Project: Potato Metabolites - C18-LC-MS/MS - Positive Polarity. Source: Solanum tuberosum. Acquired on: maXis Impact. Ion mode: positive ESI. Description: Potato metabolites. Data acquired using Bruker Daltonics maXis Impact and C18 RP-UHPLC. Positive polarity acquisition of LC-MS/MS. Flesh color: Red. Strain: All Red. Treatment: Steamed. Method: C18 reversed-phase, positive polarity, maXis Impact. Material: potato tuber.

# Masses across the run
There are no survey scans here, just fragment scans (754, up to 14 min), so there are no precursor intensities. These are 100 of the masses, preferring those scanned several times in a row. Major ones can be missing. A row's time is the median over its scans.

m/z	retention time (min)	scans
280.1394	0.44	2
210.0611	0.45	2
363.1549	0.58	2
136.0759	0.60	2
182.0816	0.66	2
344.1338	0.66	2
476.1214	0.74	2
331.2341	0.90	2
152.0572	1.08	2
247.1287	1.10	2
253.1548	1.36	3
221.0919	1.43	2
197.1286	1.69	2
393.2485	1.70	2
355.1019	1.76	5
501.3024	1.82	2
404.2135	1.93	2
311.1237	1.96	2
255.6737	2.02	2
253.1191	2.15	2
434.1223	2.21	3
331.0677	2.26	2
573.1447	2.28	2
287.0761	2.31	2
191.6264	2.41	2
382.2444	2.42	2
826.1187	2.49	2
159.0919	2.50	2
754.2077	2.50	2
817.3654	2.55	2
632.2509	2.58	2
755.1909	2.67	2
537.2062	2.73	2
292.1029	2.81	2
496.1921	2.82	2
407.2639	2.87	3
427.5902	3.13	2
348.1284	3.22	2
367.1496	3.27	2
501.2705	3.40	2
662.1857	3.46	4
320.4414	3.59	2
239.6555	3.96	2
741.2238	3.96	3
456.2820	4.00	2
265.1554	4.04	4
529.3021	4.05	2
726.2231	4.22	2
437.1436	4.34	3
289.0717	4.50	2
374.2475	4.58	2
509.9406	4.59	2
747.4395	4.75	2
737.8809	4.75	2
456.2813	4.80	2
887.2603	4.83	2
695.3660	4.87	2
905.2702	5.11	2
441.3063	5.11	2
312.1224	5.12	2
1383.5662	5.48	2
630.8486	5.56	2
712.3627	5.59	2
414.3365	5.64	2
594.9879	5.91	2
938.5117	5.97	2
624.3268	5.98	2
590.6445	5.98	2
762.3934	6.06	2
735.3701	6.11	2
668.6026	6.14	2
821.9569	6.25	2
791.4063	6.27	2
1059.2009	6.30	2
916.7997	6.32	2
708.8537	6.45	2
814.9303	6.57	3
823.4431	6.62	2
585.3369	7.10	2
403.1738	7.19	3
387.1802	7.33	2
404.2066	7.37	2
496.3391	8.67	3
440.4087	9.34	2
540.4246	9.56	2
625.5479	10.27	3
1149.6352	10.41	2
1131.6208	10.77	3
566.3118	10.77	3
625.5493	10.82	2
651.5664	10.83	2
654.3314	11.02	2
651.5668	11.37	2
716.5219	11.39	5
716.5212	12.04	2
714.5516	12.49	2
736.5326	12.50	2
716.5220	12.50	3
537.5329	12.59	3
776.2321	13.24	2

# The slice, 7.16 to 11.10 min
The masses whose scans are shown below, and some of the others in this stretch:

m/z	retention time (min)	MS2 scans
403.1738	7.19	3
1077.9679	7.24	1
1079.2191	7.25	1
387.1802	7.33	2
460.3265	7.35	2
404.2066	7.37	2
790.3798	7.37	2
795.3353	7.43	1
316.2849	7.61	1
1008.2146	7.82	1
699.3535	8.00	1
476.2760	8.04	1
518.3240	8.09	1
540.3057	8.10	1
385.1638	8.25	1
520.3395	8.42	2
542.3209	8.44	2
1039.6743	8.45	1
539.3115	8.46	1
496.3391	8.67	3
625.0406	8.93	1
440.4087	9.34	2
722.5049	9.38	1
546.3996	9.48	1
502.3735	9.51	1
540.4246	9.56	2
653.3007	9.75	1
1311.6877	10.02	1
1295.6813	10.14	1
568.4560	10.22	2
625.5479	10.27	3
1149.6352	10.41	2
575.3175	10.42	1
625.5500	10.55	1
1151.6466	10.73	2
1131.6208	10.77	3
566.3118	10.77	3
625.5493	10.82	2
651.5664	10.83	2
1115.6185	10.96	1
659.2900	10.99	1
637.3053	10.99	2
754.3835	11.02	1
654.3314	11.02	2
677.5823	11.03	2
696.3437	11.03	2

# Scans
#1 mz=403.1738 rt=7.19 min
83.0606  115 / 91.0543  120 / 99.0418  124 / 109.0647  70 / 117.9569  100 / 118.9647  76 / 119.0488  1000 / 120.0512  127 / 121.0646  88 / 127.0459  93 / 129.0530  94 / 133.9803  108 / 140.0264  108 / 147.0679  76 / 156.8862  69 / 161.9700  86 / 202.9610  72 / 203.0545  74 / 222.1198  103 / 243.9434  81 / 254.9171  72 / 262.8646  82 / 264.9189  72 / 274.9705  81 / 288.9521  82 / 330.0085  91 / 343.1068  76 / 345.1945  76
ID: Ion formula probably C22H27O7+. This scan alone may not settle the call.
Assigned peaks:
  91.0543: C7H7+
  109.0647: C7H9O+
  119.0488: C8H7O+
  121.0646: C8H9O+
  203.0545: C8H11O6+

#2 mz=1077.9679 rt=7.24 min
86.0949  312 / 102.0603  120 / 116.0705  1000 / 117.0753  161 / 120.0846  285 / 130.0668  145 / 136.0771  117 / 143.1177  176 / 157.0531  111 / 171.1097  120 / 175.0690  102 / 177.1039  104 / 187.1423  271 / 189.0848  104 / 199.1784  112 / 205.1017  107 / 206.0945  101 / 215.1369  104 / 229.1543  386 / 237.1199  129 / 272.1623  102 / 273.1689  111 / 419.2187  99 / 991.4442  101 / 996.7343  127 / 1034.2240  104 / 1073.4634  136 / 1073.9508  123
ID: Fragments with one fitting formula: 116.0705 C5H10NO2+. Formula: undetermined. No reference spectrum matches.

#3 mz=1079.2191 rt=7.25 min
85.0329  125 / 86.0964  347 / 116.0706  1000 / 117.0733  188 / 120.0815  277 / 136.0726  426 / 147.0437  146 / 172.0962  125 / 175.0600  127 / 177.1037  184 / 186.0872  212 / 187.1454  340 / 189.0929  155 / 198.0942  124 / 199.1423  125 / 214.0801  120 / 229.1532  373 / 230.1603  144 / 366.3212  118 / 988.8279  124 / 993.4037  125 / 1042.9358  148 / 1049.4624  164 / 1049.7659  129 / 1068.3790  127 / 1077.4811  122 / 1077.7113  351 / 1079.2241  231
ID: Fragments with one fitting formula: 116.0706 C5H10NO2+, 86.0964 C5H12N+. Often a marker: 86.0964 (leucine or isoleucine immonium); isomers are possible. Formula: undetermined. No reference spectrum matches.

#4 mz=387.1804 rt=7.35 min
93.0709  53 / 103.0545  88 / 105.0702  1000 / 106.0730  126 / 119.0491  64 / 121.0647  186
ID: [M+H]+ of C22H26O6; best candidate, uncertain: Cc1ccc(C2OC3COC(c4ccc(C)cc4)OC3C(C(O)CO)O2)cc1.
Chance of each structure for C22H26O6 [M+H]+:
  Cc1ccc(C2OC3COC(c4ccc(C)cc4)OC3C(C(O)CO)O2)cc1: 51%
  Cc1ccc(C2OCC(C3OC(c4ccc(C)cc4)OC3C(O)CO)O2)cc1: 5%
  Cc1ccc(C2OCC(C(O)C(O)C3COC(c4ccc(C)cc4)O3)O2)cc1: 4%
  none of these: 40%
Assigned peaks:
  103.0545: C8H7+
  105.0702: C8H9+
  119.0491: C8H7O+
  121.0647: C8H9O+

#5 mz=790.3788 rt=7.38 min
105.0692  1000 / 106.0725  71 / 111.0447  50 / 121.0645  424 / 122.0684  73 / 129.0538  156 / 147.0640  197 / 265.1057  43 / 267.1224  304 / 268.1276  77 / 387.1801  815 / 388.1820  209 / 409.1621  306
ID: Comes out with scan 4, and together they fit one molecule, C22H26O6, as [M+H]+ there and [2M+NH4]+ here. That would make the ion C44H56NO12+.
Assigned peaks:
  105.0692: C8H9+
  111.0447: C6H7O2+
  121.0645: C8H9O+
  129.0538: C6H9O3+
  147.0640: C6H11O4+
  265.1057: C14H17O5+
  267.1224: C14H19O5+
  387.1801: C22H27O6+
  409.1621: C24H25O6+

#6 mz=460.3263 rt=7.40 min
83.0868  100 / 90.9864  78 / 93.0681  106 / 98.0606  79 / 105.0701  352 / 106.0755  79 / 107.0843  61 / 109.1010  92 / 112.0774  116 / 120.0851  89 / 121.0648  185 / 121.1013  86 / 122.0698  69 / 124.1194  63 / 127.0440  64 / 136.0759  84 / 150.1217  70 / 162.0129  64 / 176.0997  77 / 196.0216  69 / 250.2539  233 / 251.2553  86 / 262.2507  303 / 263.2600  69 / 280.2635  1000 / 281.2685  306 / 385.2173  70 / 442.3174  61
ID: Ion formula probably C24H46NO7+.
Assigned peaks:
  98.0606: C5H8NO+
  105.0701: C8H9+
  107.0843: C8H11+
  109.1010: C8H13+
  121.0648: C8H9O+
  121.1013: C9H13+
  136.0759: C8H10NO+
  250.2539: C17H32N+
  280.2635: C18H34NO+
  442.3174: C24H44NO6+ loss of H2O

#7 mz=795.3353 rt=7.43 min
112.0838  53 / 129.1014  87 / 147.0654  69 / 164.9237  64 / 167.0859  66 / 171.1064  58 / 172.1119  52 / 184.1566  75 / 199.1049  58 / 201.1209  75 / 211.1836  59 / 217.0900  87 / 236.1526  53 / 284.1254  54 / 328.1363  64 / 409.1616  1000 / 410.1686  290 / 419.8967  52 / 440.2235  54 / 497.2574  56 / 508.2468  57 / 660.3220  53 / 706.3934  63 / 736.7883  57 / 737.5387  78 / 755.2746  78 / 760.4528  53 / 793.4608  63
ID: C44H52NaO12+; most likely C22H26O6 as [2M+Na]+. No structure assigned. This ion alone may not settle the call.
Assigned peaks:
  147.0654: C6H11O4+
  167.0859: C13H11+

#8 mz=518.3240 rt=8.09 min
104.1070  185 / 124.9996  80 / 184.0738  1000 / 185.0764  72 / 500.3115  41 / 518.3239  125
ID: [M+H]+ of LPC 18:3, C26H48NO7P (rule-based lipid annotation).
Assigned peaks:
  104.1070: C5H14NO+
  124.9996: C2H6O4P+
  184.0738: C5H15NO4P+
  500.3115: C26H47NO6P+ loss of H2O
  518.3239: C26H49NO7P+ precursor

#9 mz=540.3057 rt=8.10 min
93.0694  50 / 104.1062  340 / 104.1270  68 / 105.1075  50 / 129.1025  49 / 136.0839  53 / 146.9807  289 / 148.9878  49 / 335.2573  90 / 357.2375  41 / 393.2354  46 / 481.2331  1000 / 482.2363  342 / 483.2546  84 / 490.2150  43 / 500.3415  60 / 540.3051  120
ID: Elutes with scan 8, and together they fit one molecule, C26H48NO7P, as [M+H]+ there and [M+Na]+ here. The ion is then C26H48NNaO7P+.
Assigned peaks:
  93.0694: C7H9+
  104.1062: C5H14NO+
  146.9807: C2H5NaO4P+
  393.2354: C17H39NaO6P+
  481.2331: C23H39NaO7P+ loss of C3H9N
  540.3051: C26H48NNaO7P+ precursor

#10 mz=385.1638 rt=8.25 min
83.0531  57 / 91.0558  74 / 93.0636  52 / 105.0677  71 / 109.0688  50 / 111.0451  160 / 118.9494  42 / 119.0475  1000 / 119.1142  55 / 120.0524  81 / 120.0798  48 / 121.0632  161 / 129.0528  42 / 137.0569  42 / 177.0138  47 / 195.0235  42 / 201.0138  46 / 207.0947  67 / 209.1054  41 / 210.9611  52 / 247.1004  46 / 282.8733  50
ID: Ion formula probably C22H25O6+. This scan alone may not settle the call. Some main peaks are unassigned, so the spectrum may be mixed.

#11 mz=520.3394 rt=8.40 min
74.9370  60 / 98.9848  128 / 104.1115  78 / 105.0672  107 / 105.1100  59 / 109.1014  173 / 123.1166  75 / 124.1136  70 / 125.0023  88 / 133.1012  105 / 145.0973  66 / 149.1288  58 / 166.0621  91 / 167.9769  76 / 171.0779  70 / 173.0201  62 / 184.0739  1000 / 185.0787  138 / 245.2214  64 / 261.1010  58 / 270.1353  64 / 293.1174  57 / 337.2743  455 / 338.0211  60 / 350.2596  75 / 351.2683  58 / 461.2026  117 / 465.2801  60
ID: Probably LPC 18:2, C26H50NO7P, as [M+H]+.
Assigned peaks:
  98.9848: H4O4P+
  109.1014: C8H13+
  123.1166: C9H15+
  133.1012: C10H13+
  166.0621: C5H13NO3P+
  171.0779: C5H16O4P+
  173.0201: C3H10O6P+
  184.0739: C5H15NO4P+
  337.2743: C21H37O3+
  351.2683: C25H35O+

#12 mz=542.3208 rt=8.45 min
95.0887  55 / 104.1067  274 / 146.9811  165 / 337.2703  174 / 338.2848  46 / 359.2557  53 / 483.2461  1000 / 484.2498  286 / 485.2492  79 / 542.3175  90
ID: Comes out with scan 11, and together they fit one molecule, C26H50NO7P, as [M+H]+ there and [M+Na]+ here. That would make the ion C26H50NNaO7P+.
Assigned peaks:
  104.1067: C5H14NO+
  146.9811: C2H5NaO4P+
  337.2703: C19H38NaO3+
  338.2848: C24H36N+
  483.2461: C23H41NaO7P+ loss of C3H9N
  542.3175: C26H50NNaO7P+ precursor

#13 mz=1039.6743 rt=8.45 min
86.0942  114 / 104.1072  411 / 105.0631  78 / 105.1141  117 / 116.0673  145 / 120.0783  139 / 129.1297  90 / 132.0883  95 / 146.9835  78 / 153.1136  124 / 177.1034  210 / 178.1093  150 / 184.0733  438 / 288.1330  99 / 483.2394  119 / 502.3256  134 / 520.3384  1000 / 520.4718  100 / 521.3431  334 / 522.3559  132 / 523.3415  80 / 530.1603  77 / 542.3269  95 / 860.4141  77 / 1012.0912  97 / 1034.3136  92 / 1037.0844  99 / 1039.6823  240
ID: Elutes with scan 11, and the two masses fit one molecule, C26H50NO7P, as [M+H]+ there and [2M+H]+ here. So this ion is probably C52H101N2O14P2+.

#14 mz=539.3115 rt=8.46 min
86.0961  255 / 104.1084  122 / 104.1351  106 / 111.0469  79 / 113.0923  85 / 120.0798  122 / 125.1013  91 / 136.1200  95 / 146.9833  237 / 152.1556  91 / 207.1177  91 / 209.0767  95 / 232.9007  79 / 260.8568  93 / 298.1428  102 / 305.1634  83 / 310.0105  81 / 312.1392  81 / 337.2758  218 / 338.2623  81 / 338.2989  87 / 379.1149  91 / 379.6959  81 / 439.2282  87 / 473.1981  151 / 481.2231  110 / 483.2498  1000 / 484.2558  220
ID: Neutral losses: C4H8 to 483.2498. Fragments with one fitting formula: 86.0961 C5H12N+. Often a marker: 86.0961 (leucine or isoleucine immonium); isomers are possible. Formula: undetermined. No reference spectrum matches.

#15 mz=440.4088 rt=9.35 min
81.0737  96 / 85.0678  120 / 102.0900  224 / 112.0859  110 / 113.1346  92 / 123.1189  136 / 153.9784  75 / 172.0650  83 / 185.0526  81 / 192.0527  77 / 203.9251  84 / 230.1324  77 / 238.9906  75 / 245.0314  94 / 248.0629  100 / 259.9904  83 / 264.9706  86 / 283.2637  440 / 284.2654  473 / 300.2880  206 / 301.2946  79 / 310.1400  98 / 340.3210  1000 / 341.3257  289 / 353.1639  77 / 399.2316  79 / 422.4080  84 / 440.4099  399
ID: Ion formula probably C27H54NO3+.
Assigned peaks:
  283.2637: C18H35O2+
  300.2880: C18H38NO2+
  340.3210: C21H42NO2+
  440.4099: C27H54NO3+ precursor

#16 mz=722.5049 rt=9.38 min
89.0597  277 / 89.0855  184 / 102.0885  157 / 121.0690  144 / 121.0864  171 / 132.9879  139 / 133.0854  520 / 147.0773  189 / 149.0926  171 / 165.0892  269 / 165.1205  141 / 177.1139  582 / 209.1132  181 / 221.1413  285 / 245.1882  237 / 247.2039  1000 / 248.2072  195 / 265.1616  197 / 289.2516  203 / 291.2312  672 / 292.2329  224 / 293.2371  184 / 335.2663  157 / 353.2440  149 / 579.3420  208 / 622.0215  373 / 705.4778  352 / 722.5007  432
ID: Composition C37H72NO12+; not identified further.

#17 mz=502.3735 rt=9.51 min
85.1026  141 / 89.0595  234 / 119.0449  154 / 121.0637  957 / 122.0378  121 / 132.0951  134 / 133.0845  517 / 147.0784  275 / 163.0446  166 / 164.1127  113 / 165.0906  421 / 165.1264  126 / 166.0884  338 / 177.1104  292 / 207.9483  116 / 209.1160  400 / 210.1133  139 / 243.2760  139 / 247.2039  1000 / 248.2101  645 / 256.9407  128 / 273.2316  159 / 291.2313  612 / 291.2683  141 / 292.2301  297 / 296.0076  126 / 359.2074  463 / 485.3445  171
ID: C27H52NO7+; most likely C27H48O7 as [M+NH4]+. No structure assigned.

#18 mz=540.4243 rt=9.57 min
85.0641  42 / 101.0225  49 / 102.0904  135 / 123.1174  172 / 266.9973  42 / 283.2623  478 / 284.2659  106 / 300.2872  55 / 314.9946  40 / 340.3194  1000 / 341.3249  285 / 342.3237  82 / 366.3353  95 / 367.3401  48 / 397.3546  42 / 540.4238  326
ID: C31H58NO6+; most likely C31H57NO6 as [M+H]+. No structure assigned.
Chance of each structure for C31H57NO6 [M+H]+:
  CCCCCCCCCCCCCCCC(=O)OCCN1C(C)(C)CC(OC(=O)CCC(=O)O)CC1(C)C (in silico): 23%
  none of these: 77%
Assigned peaks:
  85.0641: C5H9O+
  101.0225: C4H5O3+
  102.0904: C5H12NO+
  123.1174: C9H15+
  283.2623: C18H35O2+
  340.3194: C21H42NO2+
  366.3353: C23H44NO2+
  540.4238: C31H58NO6+ precursor

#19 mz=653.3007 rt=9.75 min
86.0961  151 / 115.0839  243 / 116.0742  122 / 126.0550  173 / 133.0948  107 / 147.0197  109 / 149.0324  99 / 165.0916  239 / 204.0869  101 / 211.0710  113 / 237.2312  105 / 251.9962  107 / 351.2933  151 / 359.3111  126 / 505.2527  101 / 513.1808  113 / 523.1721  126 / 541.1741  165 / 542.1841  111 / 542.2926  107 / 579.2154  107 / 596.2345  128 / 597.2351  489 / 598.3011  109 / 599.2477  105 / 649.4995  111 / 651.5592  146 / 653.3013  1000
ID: Neutral losses: C4H8 to 597.2351. Fragments with one fitting formula: 86.0961 C5H12N+. Often a marker: 86.0961 (leucine or isoleucine immonium); isomers are possible. Formula: undetermined. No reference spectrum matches.

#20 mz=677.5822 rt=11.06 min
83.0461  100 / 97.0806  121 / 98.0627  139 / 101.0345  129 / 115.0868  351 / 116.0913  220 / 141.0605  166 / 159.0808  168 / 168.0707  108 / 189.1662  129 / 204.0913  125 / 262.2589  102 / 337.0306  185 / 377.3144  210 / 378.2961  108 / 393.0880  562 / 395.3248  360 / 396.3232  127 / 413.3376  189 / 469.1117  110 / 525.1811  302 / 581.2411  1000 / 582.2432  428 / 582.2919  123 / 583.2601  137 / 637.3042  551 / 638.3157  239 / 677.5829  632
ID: Fragments with one fitting formula: 115.0868 C5H11N2O+. Formula: undetermined. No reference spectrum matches.

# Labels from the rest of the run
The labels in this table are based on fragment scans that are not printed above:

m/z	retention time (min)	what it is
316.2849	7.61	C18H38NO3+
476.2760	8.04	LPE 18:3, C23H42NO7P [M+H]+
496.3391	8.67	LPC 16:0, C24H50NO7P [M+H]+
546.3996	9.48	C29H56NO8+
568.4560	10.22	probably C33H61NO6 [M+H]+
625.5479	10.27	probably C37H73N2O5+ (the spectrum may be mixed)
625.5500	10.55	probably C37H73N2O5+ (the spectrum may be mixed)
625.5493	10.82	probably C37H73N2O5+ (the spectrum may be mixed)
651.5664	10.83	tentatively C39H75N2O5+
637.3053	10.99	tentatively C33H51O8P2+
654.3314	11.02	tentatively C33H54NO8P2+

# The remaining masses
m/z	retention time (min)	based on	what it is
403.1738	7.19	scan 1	tentatively C22H27O7+
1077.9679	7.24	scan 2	unknown
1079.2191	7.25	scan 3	unknown
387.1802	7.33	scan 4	tentatively Cc1ccc(C2OC3COC(c4ccc(C)cc4)OC3C(C(O)CO)O2)cc1, C22H26O6 [M+H]+
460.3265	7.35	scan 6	tentatively C24H46NO7+
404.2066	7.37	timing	probably [M+NH4]+ of the molecule that gives 387.1802 (C22H26O6)
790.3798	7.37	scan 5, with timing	probably [2M+NH4]+ of the molecule that gives 387.1802 (C22H26O6)
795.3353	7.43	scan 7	probably C22H26O6 [2M+Na]+
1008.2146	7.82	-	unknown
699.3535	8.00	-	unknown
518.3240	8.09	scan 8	LPC 18:3, C26H48NO7P [M+H]+
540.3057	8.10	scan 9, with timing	probably [M+Na]+ of the molecule that gives 518.3240 (LPC 18:3)
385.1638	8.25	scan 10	tentatively C22H25O6+ (the spectrum may be mixed)
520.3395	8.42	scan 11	likely LPC 18:2, C26H50NO7P [M+H]+
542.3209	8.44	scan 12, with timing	probably [M+Na]+ of the molecule that gives 520.3395 (likely LPC 18:2)
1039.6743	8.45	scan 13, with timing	probably [2M+H]+ of the molecule that gives 520.3395 (likely LPC 18:2)
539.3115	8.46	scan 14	unknown
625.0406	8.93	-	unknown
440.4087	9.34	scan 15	tentatively C27H54NO3+
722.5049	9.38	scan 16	probably C37H72NO12+
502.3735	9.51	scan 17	probably C27H48O7 [M+NH4]+
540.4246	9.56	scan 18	probably C31H57NO6 [M+H]+
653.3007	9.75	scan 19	unknown
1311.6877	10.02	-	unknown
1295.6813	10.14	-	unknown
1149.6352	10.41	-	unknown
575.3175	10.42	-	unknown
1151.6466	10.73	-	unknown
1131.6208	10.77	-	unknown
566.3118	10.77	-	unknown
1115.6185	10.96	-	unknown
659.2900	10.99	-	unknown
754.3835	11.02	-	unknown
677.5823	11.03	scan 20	unknown
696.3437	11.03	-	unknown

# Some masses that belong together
- At 7.33 min, 3 masses probably come from one molecule, tentatively Cc1ccc(C2OC3COC(c4ccc(C)cc4)OC3C(C(O)CO)O2)cc1 (C22H26O6): 387.1802 [M+H]+, 404.2066 [M+NH4]+ and 790.3798 [2M+NH4]+.
- At 8.09 min, 2 masses probably come from one molecule, LPC 18:3 (C26H48NO7P): 518.3240 [M+H]+ and 540.3057 [M+Na]+.
- At 8.42 min, 3 masses probably come from one molecule, likely LPC 18:2 (C26H50NO7P): 520.3395 [M+H]+, 542.3209 [M+Na]+ and 1039.6743 [2M+H]+.